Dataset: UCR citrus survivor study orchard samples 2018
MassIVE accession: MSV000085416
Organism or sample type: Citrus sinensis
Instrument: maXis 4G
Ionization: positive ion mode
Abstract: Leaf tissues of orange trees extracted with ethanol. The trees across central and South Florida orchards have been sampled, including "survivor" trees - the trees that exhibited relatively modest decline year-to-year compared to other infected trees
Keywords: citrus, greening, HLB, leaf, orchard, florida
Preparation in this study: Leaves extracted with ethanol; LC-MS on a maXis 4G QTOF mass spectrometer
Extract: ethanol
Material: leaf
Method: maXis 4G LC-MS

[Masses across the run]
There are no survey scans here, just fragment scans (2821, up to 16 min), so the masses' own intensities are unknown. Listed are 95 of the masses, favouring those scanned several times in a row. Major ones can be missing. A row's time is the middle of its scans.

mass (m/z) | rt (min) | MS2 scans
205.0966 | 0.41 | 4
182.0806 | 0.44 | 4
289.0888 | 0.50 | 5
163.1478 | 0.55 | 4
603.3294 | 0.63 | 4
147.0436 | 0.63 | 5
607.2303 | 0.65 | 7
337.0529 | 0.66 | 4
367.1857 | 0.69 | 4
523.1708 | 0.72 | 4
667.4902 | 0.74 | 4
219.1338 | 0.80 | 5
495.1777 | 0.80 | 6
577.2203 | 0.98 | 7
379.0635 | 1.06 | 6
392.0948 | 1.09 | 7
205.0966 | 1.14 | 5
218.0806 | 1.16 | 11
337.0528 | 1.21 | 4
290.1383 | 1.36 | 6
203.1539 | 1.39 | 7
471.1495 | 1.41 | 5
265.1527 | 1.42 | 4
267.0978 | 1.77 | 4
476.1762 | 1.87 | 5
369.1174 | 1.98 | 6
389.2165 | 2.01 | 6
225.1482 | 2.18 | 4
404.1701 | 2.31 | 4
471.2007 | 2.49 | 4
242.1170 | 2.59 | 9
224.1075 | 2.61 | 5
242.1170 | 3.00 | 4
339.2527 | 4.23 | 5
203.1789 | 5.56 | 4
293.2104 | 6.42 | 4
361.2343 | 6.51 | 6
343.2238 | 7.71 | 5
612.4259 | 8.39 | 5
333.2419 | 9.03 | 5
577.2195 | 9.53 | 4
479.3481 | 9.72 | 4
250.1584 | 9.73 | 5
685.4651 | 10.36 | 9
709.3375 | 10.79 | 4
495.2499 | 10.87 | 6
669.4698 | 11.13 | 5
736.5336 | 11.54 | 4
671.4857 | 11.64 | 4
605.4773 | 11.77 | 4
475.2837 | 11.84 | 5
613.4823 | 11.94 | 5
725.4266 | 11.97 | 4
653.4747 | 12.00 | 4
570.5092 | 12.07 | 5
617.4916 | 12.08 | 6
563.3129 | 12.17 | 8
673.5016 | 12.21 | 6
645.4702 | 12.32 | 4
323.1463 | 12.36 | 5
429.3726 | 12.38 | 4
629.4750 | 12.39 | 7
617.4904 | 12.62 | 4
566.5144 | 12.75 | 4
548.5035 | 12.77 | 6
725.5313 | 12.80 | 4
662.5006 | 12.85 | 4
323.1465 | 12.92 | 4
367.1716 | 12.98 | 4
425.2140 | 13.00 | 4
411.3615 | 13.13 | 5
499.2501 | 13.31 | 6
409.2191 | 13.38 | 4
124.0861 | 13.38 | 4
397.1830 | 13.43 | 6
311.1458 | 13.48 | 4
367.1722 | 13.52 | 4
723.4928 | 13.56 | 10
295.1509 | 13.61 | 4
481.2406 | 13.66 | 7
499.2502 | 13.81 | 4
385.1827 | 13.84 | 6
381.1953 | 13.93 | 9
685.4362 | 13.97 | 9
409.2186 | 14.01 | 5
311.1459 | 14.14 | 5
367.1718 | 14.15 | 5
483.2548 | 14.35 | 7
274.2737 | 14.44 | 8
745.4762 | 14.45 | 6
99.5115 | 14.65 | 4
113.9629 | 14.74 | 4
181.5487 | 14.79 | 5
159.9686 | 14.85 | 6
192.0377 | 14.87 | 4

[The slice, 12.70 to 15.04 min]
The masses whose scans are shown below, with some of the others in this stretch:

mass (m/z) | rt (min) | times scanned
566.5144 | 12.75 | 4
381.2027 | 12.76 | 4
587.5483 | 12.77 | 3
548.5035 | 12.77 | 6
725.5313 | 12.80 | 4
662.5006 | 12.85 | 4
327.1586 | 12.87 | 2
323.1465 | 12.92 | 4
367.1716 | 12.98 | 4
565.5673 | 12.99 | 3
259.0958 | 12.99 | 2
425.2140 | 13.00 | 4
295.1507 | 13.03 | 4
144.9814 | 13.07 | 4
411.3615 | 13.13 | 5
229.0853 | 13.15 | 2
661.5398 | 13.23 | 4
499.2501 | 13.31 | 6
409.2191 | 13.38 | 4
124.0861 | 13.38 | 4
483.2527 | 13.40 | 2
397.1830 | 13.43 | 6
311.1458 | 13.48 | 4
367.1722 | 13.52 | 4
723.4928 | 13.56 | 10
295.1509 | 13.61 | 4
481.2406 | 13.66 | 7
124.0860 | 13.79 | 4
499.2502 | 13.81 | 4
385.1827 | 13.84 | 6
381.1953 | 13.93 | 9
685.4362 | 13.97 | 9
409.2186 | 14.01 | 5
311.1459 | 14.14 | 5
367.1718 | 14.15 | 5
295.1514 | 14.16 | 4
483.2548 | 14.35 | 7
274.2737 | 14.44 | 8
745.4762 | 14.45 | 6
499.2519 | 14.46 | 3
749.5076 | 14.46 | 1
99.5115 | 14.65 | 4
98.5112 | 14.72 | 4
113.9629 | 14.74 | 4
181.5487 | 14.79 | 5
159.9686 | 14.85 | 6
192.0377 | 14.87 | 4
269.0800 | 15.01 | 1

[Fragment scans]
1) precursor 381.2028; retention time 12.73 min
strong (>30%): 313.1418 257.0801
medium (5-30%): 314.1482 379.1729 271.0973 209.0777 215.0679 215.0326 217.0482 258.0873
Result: Tentative composition C22H30NaO4+. This scan alone may not settle the call.

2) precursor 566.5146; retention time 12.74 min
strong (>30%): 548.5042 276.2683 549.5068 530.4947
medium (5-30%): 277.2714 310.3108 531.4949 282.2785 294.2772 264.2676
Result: Ion formula C35H68NO4+; adduct and structure open.

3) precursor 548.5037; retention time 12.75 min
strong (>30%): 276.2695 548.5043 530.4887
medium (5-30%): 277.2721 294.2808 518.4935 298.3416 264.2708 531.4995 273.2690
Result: Tentative composition C35H66NO3+.

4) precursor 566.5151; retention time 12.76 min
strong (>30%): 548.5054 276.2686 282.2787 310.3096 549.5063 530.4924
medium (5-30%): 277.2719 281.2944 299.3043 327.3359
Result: Ion formula C35H68NO4+; adduct and structure open.

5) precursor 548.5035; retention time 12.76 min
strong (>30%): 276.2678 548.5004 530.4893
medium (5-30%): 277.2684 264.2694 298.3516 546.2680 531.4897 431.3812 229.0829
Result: Likely the lipid Cer 35:3;O2 (C35H65NO3, [M+H]+).

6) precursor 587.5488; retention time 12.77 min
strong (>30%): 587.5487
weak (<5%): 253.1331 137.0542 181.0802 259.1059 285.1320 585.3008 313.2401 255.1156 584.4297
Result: Tentative composition C36H72N2NaO2+. This ion alone may not settle the call.

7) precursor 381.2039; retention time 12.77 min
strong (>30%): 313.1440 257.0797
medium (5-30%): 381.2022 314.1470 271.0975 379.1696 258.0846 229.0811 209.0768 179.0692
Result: Tentative composition C22H30NaO4+. This scan alone may not settle the call.

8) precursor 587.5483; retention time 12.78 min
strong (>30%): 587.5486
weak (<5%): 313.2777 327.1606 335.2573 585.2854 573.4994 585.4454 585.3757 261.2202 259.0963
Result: Tentative composition C36H72N2NaO2+. This ion alone may not settle the call.

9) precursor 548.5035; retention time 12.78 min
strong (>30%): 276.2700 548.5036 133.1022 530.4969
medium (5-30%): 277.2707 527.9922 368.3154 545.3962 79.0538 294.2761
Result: Ion formula C35H66NO3+; adduct and structure open. This scan alone may not settle the call.

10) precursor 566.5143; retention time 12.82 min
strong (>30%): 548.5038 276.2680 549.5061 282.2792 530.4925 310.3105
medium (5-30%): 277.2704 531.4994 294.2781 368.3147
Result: Likely formula C35H67NO4 ([M+H]+, ion C35H68NO4+). Confidence 1.00.
Annotated peaks: 548.5038 C35H66NO3+ (loss of H2O) | 531.4994 C35H65NO2+• | 530.4925 C35H64NO2+ (loss of 2 H2O) | 368.3147 C22H42NO3+ | 310.3105 C20H40NO+ | 294.2781 C19H36NO+ | 282.2792 C18H36NO+ | 276.2680 C19H34N+

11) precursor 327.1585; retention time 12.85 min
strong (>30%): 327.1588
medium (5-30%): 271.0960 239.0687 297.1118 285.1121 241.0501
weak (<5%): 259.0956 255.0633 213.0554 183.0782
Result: Likely formula C20H22O4 ([M+H]+, ion C20H23O4+). Confidence 0.98.
Chance of each structure for C20H22O4 [M+H]+: 0.29 Dentatin, C=CC(C)(C)c1c2c(c(OC)c3ccc(=O)oc13)C=CC(C)(C)O2 | 0.17 C=CC(C)(C)c1c(OC)c2c(c3ccc(=O)oc13)OC(C)(C)C=C2 | 0.54 something else
Annotated peaks: 327.1588 C20H23O4+ (precursor) | 297.1118 C18H17O4+ (loss of C2H6) | 285.1121 C17H17O4+ (loss of C3H6) | 271.0960 C16H15O4+ (loss of C4H8) | 259.0956 C15H15O4+ (loss of C5H8) | 255.0633 C15H11O4+ (loss of C5H12) | 239.0687 C15H11O3+ (loss of C5H12O)

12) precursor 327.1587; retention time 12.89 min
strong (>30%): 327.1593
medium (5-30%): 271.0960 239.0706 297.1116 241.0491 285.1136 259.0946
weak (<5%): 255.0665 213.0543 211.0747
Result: Likely formula C20H22O4 ([M+H]+, ion C20H23O4+). Confidence 0.98.
Chance of each structure for C20H22O4 [M+H]+: 0.15 Dentatin, C=CC(C)(C)c1c2c(c(OC)c3ccc(=O)oc13)C=CC(C)(C)O2 | 0.15 C=CC(C)(C)c1c(OC)c2c(c3ccc(=O)oc13)OC(C)(C)C=C2 | 0.70 something else
Annotated peaks: 327.1593 C20H23O4+ (precursor) | 297.1116 C18H17O4+ (loss of C2H6) | 271.0960 C16H15O4+ (loss of C4H8) | 259.0946 C15H15O4+ (loss of C5H8) | 241.0491 C14H9O4+ (loss of C6H14) | 213.0543 C13H9O3+ | 211.0747 C14H11O2+

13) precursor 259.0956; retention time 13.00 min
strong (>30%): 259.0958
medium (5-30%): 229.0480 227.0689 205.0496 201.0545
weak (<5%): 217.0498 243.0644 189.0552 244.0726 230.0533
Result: Likely formula C15H14O4 ([M+H]+, ion C15H15O4+). Confidence 0.91. Likely class: Coumarins and derivatives.
Chance of each structure for C15H14O4 [M+H]+: 0.24 Xanthoxyletin, COc1c2c(cc3oc(=O)ccc13)OC(C)(C)C=C2 | 0.07 5-Methoxyseselin, COc1cc2c(c3oc(=O)ccc13)C=CC(C)(C)O2 | 0.69 something else
Annotated peaks: 259.0958 C15H15O4+ (precursor) | 244.0726 C14H12O4+• | 243.0644 C14H11O4+ (loss of CH4) | 229.0480 C13H9O4+ (loss of C2H6) | 227.0689 C14H11O3+ (loss of CH4O) | 205.0496 C11H9O4+ (loss of C4H6) | 201.0545 C12H9O3+ (loss of C3H6O)

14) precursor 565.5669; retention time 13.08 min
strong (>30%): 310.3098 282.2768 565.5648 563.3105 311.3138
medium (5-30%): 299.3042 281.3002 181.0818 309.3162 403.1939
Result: Tentative composition C36H73N2O2+. This scan alone may not settle the call.

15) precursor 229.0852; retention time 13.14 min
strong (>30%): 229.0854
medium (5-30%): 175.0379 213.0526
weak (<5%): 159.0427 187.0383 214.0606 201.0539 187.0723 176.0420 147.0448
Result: Likely formula C14H12O3 ([M+H]+, ion C14H13O3+). Confidence 0.96.
Chance of each structure for C14H12O3 [M+H]+: 0.19 Seselin, CC1(C)C=Cc2c(ccc3ccc(=O)oc23)O1 | 0.11 Xanthyletin, CC1(C)C=Cc2cc3ccc(=O)oc3cc2O1 | 0.70 something else
Annotated peaks: 229.0854 C14H13O3+ (precursor) | 214.0606 C13H10O3+• | 213.0526 C13H9O3+ (loss of CH4) | 201.0539 C12H9O3+ (loss of C2H4) | 187.0383 C11H7O3+ (loss of C3H6) | 175.0379 C10H7O3+ (loss of C4H6) | 159.0427 C10H7O2+ (loss of C4H6O)

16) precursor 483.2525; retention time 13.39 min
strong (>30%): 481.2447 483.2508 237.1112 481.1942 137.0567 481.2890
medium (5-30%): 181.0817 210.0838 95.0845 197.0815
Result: Small ions: 95.0845 C7H11+. Formula: undetermined. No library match.

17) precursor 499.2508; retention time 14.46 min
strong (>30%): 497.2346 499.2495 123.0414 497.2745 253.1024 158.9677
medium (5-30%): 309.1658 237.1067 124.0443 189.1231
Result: Formula: undetermined. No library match.

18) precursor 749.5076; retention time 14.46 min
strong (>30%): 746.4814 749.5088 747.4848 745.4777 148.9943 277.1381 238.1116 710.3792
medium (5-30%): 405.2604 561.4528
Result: Tentative composition C41H75NaO8P+.

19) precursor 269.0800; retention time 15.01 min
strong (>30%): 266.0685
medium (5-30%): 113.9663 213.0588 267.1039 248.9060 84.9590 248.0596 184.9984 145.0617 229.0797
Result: Tentative composition C16H13O4+. Some main peaks are unassigned, so the spectrum may be mixed.

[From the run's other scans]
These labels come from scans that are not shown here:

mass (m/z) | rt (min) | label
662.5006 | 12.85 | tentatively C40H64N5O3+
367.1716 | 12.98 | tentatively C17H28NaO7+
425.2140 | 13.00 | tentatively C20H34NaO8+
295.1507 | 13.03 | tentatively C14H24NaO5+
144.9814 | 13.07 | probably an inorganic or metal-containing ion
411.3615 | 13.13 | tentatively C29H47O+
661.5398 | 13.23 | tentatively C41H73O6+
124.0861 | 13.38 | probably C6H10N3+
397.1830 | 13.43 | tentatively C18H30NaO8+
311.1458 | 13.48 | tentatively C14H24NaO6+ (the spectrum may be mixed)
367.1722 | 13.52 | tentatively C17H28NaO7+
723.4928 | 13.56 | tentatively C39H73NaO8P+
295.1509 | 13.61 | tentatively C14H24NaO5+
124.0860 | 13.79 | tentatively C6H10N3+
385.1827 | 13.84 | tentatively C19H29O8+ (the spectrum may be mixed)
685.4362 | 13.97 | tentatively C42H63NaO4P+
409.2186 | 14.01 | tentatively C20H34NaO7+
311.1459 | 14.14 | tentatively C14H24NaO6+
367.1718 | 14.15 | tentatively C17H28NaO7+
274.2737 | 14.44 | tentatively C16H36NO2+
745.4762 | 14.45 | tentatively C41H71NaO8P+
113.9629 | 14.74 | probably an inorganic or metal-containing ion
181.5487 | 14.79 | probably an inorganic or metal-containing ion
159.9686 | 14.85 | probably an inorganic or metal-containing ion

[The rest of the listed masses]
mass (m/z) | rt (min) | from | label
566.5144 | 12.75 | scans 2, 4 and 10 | probably C35H67NO4 [M+H]+
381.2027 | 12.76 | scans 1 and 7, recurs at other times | tentatively C22H30NaO4+ (perhaps background, or a peak's tail)
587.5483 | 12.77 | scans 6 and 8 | tentatively C36H72N2NaO2+
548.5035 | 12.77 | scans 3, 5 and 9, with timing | likely Cer 35:3;O2, C35H65NO3 [M+H]+, though it may just be [M+H-H2O]+ of the molecule that gives 566.5144 (C35H67NO4)
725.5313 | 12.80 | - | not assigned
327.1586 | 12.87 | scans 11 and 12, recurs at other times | probably C20H22O4 [M+H]+ (perhaps background, or a peak's tail)
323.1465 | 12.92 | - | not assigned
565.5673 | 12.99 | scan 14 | tentatively C36H73N2O2+
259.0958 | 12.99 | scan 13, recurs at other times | probably C15H14O4 [M+H]+ (perhaps background, or a peak's tail)
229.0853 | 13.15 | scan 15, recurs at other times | probably C14H12O3 [M+H]+ (perhaps background, or a peak's tail)
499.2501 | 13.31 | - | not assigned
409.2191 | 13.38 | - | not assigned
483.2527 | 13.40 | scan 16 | not assigned
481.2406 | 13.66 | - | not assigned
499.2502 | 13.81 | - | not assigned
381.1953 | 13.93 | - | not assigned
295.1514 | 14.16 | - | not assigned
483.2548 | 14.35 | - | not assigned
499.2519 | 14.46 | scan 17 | not assigned
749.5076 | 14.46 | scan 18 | tentatively C41H75NaO8P+
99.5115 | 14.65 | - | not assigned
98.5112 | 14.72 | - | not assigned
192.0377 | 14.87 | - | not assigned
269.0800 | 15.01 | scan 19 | tentatively C16H13O4+ (the spectrum may be mixed)